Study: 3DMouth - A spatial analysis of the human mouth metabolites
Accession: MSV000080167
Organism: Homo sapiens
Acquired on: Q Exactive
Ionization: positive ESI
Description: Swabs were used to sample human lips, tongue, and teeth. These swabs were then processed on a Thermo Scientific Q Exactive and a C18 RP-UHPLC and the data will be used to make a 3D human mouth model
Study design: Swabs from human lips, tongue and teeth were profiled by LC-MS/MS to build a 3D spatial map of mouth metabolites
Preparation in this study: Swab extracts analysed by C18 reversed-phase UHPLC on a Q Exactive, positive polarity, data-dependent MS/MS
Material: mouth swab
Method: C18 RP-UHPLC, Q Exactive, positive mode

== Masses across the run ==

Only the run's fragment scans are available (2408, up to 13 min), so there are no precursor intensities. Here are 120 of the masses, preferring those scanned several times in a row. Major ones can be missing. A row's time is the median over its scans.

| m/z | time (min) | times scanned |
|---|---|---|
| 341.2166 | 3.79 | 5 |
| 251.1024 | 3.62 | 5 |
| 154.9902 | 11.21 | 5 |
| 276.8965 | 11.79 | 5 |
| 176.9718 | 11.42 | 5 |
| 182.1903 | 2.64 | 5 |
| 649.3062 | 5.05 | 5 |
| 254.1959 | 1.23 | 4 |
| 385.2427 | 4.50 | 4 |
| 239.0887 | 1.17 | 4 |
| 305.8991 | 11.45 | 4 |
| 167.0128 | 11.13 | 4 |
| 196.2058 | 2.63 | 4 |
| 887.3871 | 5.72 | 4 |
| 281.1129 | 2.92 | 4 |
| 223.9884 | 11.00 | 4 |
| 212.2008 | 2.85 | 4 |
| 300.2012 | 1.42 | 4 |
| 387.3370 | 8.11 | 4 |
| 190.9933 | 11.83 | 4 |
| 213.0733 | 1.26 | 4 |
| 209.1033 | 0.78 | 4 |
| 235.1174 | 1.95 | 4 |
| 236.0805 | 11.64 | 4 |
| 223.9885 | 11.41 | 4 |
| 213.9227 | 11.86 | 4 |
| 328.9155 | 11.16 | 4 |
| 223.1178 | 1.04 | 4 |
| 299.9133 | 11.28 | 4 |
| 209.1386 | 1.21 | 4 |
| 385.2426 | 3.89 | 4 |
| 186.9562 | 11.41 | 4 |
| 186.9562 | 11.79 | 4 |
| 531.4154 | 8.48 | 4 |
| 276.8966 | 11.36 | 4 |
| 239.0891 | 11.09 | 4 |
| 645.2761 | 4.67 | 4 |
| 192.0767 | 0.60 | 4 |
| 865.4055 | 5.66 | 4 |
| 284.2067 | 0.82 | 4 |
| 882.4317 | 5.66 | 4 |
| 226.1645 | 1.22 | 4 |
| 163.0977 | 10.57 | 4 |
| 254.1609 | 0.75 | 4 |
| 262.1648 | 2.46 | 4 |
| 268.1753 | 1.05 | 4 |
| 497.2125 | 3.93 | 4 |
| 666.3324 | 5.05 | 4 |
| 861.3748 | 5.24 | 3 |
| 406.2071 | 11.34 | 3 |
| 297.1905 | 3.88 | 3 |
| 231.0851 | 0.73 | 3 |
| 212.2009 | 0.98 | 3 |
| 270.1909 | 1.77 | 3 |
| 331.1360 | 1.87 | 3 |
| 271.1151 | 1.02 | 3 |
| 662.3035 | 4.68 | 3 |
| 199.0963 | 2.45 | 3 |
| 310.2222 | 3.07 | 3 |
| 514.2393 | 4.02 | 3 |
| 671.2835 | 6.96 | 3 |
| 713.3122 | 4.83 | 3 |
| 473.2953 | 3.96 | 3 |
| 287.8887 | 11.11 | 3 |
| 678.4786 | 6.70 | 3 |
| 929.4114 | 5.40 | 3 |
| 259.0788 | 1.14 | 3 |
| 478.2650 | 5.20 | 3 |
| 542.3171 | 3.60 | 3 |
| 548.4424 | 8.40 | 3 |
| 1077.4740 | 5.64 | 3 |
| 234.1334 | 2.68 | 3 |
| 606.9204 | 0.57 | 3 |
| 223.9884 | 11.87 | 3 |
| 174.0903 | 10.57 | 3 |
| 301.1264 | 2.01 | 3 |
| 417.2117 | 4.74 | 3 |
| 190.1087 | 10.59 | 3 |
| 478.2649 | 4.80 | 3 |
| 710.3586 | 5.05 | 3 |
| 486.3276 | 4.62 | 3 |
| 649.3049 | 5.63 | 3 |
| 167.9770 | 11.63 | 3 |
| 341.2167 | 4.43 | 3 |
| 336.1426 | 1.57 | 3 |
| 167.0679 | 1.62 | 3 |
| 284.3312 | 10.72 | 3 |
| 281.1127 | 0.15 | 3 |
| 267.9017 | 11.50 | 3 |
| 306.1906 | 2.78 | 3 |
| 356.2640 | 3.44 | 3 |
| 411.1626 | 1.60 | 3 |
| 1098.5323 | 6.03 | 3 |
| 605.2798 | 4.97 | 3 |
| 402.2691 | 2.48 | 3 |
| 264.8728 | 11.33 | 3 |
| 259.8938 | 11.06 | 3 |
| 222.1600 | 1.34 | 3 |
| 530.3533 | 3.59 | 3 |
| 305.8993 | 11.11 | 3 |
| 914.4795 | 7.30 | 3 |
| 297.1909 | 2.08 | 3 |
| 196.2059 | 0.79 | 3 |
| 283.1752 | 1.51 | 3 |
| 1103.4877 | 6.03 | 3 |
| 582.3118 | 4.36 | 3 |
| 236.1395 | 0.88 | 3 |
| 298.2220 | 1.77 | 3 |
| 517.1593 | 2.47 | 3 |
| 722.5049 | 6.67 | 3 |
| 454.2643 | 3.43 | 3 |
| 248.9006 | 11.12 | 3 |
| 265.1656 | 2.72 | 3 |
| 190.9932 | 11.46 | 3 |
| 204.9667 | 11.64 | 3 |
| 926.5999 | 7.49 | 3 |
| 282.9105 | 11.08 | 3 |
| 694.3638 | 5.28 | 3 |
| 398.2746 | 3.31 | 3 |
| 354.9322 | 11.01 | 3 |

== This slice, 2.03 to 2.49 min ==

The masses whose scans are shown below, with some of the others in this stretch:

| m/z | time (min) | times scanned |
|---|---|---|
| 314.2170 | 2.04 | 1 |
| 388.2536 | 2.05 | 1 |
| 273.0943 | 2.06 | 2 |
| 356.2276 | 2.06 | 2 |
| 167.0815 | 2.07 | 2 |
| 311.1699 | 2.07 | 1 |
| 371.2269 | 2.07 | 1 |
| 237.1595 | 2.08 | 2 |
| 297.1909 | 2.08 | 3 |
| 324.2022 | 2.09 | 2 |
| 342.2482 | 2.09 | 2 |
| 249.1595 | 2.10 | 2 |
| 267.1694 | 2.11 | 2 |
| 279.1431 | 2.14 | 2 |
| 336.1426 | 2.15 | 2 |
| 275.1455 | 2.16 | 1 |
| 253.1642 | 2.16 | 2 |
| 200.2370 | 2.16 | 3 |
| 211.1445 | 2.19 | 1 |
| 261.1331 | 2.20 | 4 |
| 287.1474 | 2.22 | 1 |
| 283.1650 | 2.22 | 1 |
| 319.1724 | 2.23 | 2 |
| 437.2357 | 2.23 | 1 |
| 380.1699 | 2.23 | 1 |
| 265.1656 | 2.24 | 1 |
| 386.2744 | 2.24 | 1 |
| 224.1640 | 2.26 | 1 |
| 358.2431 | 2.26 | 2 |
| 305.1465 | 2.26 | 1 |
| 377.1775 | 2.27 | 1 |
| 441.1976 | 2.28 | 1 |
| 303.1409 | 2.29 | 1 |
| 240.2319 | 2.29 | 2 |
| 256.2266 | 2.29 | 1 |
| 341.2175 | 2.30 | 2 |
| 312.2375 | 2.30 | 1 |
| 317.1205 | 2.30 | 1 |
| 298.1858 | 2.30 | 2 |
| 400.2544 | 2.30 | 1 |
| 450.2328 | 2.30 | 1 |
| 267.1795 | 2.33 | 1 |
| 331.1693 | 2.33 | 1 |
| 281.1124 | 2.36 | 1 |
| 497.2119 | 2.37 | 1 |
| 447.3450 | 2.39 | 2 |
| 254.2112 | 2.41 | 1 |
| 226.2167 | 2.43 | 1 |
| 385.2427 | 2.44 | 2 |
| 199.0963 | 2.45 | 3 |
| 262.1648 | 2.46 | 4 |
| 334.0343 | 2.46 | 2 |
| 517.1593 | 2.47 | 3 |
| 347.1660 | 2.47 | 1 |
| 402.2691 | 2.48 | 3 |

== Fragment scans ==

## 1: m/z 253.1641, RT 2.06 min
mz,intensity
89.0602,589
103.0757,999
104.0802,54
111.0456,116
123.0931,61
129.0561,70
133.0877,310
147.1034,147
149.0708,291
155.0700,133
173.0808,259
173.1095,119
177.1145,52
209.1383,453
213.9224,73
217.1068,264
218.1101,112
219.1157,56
Assigned ions: 209.1383 C9H21O5+, 103.0757 C5H11O2+, 89.0602 C4H9O2+. Tentatively 2,5,8,11,14-Pentaoxahexadecan-16-ol, COCCOCCOCCOCCOCCO or a related isomer (C11H24O6, [M+H]+).
Structure candidates for C11H24O6 [M+H]+, most likely first:
- 2,5,8,11,14-Pentaoxahexadecan-16-ol, COCCOCCOCCOCCOCCO: 0.22
- other: 0.78

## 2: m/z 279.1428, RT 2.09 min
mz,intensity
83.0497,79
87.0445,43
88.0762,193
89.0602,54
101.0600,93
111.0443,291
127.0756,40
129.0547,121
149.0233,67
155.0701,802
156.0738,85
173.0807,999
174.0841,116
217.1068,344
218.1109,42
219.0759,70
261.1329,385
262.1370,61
Peaks explained: 261.1329 C12H21O6+, 173.0807 C8H13O4+. Tentatively O=C(CCCCC(=O)OCCOCCO)OCCO or a related isomer (C12H22O7, [M+H]+).
Structure candidates for C12H22O7 [M+H]+, most likely first:
- O=C(CCCCC(=O)OCCOCCO)OCCO: 0.27
- 6-[2-[2-(2-hydroxyethoxy)ethoxy]ethoxy]-6-oxohexanoic acid, O=C(O)CCCCC(=O)OCCOCCOCCO: 0.03
- other: 0.70

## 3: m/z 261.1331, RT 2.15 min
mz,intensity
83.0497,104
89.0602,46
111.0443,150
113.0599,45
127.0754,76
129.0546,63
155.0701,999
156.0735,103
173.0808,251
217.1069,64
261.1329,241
Likely magnesium adduct ion: MgC12H19N3O2+.

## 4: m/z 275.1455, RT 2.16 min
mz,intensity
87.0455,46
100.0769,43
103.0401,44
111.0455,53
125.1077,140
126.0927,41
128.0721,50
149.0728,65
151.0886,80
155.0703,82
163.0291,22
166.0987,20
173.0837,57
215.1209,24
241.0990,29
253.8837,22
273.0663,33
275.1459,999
Elutes with scan 1, and the two masses fit one molecule, C11H24O6, as [M+H]+ there and [M+Na]+ here. The ion is then C11H24NaO6+.

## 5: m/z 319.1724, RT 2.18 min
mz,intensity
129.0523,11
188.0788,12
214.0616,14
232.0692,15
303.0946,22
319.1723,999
Best ion formula, uncertain: C13H28NaO7+. Another ion of the same compound would help confirm this.

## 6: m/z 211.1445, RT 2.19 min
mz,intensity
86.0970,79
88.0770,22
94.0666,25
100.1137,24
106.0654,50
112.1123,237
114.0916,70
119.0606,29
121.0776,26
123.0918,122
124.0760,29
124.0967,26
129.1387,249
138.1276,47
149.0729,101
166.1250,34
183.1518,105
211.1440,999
Peaks explained: 183.1518 C10H19N2O+, 149.0729 C8H9N2O+, 129.1387 C7H17N2+, 123.0918 C7H11N2+, 112.1123 C7H14N+, 86.0970 C5H12N+. Ion C11H19N2O2+, likely [M+H]+ of C11H18N2O2; structure open.
Structure candidates for C11H18N2O2 [M+H]+, most likely first:
- Cyclo(proline-leucine), CC(C)CC1NC(=O)C2CCCN2C1=O: 0.15
- other: 0.85

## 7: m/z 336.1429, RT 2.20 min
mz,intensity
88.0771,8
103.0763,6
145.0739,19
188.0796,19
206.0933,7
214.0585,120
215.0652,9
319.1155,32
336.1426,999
Best ion formula, uncertain: C16H19N5NaO2+. Another ion of the same compound would help confirm this.

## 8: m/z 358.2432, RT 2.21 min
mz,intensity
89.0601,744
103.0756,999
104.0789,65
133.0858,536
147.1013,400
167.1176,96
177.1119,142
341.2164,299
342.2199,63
Fragment formulas: 341.2164 C15H33O8+, 177.1119 C8H17O4+, 147.1013 C7H15O3+, 103.0756 C5H11O2+, 89.0601 C4H9O2+. Likely COCCOCCOCCOCCOCCOCCOCCO (C15H32O8, [M+NH4]+).
Structure candidates for C15H32O8 [M+NH4]+, most likely first:
- COCCOCCOCCOCCOCCOCCOCCO: 0.76
- other: 0.24

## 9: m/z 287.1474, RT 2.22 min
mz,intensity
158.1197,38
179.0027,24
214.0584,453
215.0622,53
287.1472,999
Best ion formula, uncertain: C13H20N4NaO2+. Another ion of the same compound would help confirm this.

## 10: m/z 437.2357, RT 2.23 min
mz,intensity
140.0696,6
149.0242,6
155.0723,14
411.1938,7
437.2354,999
Likely Nonaethylene glycol, OCCOCCOCCOCCOCCOCCOCCOCCOCCO (C18H38O10, [M+Na]+). Another ion of the same compound would help confirm this.

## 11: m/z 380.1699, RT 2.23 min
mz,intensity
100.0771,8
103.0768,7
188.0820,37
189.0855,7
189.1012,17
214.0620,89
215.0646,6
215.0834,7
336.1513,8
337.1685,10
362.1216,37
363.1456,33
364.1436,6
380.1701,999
Ion C18H23N5NaO3+, likely [M+Na]+ of C18H23N5O3; structure open. Another ion of the same compound would help confirm this.

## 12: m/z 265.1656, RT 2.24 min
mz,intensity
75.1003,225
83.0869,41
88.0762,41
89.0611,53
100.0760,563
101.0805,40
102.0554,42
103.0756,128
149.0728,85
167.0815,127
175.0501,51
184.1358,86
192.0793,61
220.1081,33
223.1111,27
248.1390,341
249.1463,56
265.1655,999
Peaks explained: 248.1390 C13H18N3O2+, 100.0760 C5H10NO+. Ion C13H21N4O2+, likely [M+H]+ of C13H20N4O2; structure open.

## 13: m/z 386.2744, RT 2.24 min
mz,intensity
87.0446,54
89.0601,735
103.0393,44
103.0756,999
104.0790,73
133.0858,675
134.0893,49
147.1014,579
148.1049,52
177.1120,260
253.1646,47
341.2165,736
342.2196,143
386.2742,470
Assigned product ions: 341.2165 C15H33O8+, 147.1014 C7H15O3+, 103.0756 C5H11O2+, 89.0601 C4H9O2+. Best ion formula, uncertain: C17H40NO8+.

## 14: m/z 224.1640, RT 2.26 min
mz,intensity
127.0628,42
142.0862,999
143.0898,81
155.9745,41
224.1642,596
Ion C13H22NO2+, likely [M+H]+ of C13H21NO2; structure open.

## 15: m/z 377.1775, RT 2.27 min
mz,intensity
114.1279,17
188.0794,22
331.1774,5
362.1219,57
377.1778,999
Ion formula C15H30NaO9+; adduct and structure open. Another ion of the same compound would help confirm this.

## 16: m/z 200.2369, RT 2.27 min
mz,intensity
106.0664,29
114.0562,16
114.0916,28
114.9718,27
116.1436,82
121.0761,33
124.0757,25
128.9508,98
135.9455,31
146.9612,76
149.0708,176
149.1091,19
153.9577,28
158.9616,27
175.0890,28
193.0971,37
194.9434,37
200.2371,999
Best ion formula, uncertain: C13H30N+. This scan alone may not settle the call.

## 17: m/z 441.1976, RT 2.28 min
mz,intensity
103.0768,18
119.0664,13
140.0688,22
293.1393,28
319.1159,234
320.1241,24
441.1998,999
Ion C23H26N6NaO2+, likely [M+Na]+ of C23H26N6O2; structure open. Another ion of the same compound would help confirm this.

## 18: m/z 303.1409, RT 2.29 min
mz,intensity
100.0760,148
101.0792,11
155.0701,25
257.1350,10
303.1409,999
Ion formula C12H24NaO7+; adduct and structure open. Another ion of the same compound would help confirm this.

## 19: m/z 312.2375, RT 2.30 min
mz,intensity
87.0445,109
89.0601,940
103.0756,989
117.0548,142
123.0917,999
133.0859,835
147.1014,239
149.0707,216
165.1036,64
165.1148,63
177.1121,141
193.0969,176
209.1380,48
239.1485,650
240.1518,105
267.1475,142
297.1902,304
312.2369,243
Best ion formula, uncertain: C14H34NO6+. The call may need more than this one scan.

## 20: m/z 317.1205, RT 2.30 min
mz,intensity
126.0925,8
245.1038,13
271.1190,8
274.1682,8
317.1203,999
Ion C12H22NaO8+, likely [M+Na]+ of C12H22O8; structure open. This scan alone may not settle the call.
Structure candidates for C12H22O8 [M+Na]+, most likely first:
- O=C(O)CCOCCOCCOCCOCCC(=O)O: 0.30
- C=CC(=O)OCC(O)COCC(O)COCC(O)CO: 0.05
- other: 0.65

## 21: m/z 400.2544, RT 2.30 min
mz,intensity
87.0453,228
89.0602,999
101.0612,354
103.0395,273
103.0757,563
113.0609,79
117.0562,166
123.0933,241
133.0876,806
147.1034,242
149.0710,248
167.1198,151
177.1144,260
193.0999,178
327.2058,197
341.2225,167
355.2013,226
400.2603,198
Ion C17H38NO9+, likely [M+NH4]+ of C17H34O9; structure open. This scan alone may not settle the call.

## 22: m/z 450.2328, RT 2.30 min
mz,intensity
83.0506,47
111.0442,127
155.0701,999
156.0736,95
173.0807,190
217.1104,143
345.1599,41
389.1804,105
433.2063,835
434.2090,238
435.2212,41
Peaks explained: 433.2063 C20H33O10+, 389.1804 C18H29O9+, 173.0807 C8H13O4+, 111.0442 C6H7O2+. Likely 1,4,7,14,17,20-hexaoxacyclohexacosane-8,13,21,26-tetrone, O=C1CCCCC(=O)OCCOCCOC(=O)CCCCC(=O)OCCOCCO1 (C20H32O10, [M+NH4]+).
Structure candidates for C20H32O10 [M+NH4]+, most likely first:
- 1,4,7,14,17,20-hexaoxacyclohexacosane-8,13,21,26-tetrone, O=C1CCCCC(=O)OCCOCCOC(=O)CCCCC(=O)OCCOCCO1: 0.74
- other: 0.26

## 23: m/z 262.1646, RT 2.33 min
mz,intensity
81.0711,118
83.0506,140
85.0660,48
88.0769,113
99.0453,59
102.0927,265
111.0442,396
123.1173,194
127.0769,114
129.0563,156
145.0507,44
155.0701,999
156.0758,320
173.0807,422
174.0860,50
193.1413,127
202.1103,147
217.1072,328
Peaks explained: 217.1072 C10H17O5+, 173.0807 C8H13O4+, 111.0442 C6H7O2+. Best ion formula, uncertain: C12H24NO5+.

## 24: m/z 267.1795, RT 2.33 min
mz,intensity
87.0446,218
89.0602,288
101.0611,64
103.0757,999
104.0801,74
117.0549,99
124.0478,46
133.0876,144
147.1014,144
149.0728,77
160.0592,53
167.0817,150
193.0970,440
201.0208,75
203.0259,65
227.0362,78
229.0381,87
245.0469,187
Tentatively 2,5,8,11,14,17-Hexaoxaoctadecane, COCCOCCOCCOCCOCCOC (C12H26O6, [M+H]+). Likely class: Organooxygen compounds. This scan alone may not settle the call.
Structure candidates for C12H26O6 [M+H]+, most likely first:
- 2,5,8,11,14,17-Hexaoxaoctadecane, COCCOCCOCCOCCOCCOC: 0.67
- other: 0.33

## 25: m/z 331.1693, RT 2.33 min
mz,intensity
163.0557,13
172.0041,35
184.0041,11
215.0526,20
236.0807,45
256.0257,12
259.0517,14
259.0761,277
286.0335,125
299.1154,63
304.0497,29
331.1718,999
Best ion formula, uncertain: C14H28NaO7+. Another ion of the same compound would help confirm this.

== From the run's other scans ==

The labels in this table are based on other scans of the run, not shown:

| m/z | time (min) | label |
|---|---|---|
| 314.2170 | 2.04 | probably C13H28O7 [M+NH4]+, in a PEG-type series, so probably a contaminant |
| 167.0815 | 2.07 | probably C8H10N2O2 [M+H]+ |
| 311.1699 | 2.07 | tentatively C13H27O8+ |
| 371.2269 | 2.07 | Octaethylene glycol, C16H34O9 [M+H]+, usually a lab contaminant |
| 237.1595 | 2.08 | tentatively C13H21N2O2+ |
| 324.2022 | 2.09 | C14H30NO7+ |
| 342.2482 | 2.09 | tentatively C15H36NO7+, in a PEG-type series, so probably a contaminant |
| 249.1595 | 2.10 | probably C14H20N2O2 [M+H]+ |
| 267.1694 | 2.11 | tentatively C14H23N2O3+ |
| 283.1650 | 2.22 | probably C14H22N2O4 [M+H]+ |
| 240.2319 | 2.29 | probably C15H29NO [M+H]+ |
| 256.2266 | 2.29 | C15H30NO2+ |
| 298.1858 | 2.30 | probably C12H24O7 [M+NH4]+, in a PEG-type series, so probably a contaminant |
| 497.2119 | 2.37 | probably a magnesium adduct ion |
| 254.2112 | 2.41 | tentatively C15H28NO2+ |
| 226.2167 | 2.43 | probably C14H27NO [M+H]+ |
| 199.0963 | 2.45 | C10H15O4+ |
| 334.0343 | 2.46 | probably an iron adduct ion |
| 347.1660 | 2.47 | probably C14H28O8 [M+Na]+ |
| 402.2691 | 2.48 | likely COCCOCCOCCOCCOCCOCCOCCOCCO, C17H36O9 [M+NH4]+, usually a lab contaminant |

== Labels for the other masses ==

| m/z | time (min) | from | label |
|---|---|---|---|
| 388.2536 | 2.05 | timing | probably [M+NH4]+ of the molecule that gives 371.2269 (Octaethylene glycol), usually a lab contaminant |
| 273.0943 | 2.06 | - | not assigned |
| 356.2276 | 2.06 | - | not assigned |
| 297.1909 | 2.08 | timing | probably [M+H]+ of the molecule that gives 314.2170 (C13H28O7), in a PEG-type series, so probably a contaminant |
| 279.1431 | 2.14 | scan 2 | tentatively O=C(CCCCC(=O)OCCOCCO)OCCO or an isomer, C12H22O7 [M+H]+, usually a lab contaminant |
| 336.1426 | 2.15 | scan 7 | tentatively C16H19N5NaO2+ |
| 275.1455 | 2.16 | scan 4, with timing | probably [M+Na]+ of the molecule that gives 253.1642 (tentatively 2,5,8,11,14-Pentaoxahexadecan-16-ol or an isomer), usually a lab contaminant |
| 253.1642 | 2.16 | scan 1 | tentatively 2,5,8,11,14-Pentaoxahexadecan-16-ol or an isomer, C11H24O6 [M+H]+, usually a lab contaminant |
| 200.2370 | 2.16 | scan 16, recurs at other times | tentatively C13H30N+ (perhaps background, or a peak's tail) |
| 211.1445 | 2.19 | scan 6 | probably C11H18N2O2 [M+H]+ |
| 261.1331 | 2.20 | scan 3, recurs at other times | probably a magnesium adduct ion (perhaps background, or a peak's tail) |
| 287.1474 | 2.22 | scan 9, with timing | probably [M+Na]+ of the molecule that gives 265.1656 (C13H20N4O2) |
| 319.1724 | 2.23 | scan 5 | tentatively C13H28NaO7+ |
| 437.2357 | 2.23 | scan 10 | likely Nonaethylene glycol, C18H38O10 [M+Na]+, usually a lab contaminant |
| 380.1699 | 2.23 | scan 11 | probably C18H23N5O3 [M+Na]+ |
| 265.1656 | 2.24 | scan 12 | probably C13H20N4O2 [M+H]+ |
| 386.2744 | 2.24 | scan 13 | tentatively C17H40NO8+, in a PEG-type series, so probably a contaminant |
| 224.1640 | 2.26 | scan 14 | probably C13H21NO2 [M+H]+ |
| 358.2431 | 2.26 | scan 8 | likely COCCOCCOCCOCCOCCOCCOCCO, C15H32O8 [M+NH4]+, usually a lab contaminant |
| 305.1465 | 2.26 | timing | probably [M+Na]+ of the molecule that gives 283.1650 (C14H22N2O4) |
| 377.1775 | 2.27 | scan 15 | probably C15H30NaO9+ |
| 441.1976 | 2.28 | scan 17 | probably C23H26N6O2 [M+Na]+ |
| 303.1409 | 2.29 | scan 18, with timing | probably [M+Na]+ of the molecule that gives 298.1858 (C12H24O7), in a PEG-type series, so probably a contaminant |
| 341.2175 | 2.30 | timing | probably [M+H]+ of the molecule that gives 358.2431 (likely COCCOCCOCCOCCOCCOCCOCCO), usually a lab contaminant |
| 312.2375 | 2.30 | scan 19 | tentatively C14H34NO6+ |
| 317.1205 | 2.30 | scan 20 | probably C12H22O8 [M+Na]+ |
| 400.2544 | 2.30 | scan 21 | probably C17H34O9 [M+NH4]+ |
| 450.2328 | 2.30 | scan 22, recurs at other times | likely 1,4,7,14,17,20-hexaoxacyclohexacosane-8,13,21,26-tetrone, C20H32O10 [M+NH4]+, usually a lab contaminant (perhaps background, or a peak's tail) |
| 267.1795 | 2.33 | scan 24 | tentatively 2,5,8,11,14,17-Hexaoxaoctadecane, C12H26O6 [M+H]+, usually a lab contaminant |
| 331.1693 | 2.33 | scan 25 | tentatively C14H28NaO7+ |
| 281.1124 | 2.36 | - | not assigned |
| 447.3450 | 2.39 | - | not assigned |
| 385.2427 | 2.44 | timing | probably [M+H]+ of the molecule that gives 402.2691 (likely COCCOCCOCCOCCOCCOCCOCCOCCO), usually a lab contaminant |
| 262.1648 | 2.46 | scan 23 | tentatively C12H24NO5+, in a PEG-type series, so probably a contaminant |
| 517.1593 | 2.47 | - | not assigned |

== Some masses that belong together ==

- At 2.04 min, 2 masses probably come from one molecule, C13H28O7, in a PEG-type series, so probably a contaminant: 314.2170 [M+NH4]+ and 297.1909 [M+H]+.
- At 2.07 min, 2 masses probably come from one molecule, Octaethylene glycol (C16H34O9), usually a lab contaminant: 371.2269 [M+H]+ and 388.2536 [M+NH4]+.
- At 2.16 min, 2 masses probably come from one molecule, tentatively 2,5,8,11,14-Pentaoxahexadecan-16-ol or an isomer (C11H24O6), usually a lab contaminant: 253.1642 [M+H]+ and 275.1455 [M+Na]+.
- At 2.22 min, 2 masses probably come from one molecule, C14H22N2O4: 283.1650 [M+H]+ and 305.1465 [M+Na]+.
- At 2.24 min, 2 masses probably come from one molecule, C13H20N4O2: 265.1656 [M+H]+ and 287.1474 [M+Na]+.
- At 2.26 min, 2 masses probably come from one molecule, likely COCCOCCOCCOCCOCCOCCOCCO (C15H32O8), usually a lab contaminant: 358.2431 [M+NH4]+ and 341.2175 [M+H]+.
- At 2.30 min, 2 masses probably come from one molecule, C12H24O7, in a PEG-type series, so probably a contaminant: 298.1858 [M+NH4]+ and 303.1409 [M+Na]+.
- At 2.48 min, 2 masses probably come from one molecule, likely COCCOCCOCCOCCOCCOCCOCCOCCO (C17H36O9), usually a lab contaminant: 402.2691 [M+NH4]+ and 385.2427 [M+H]+.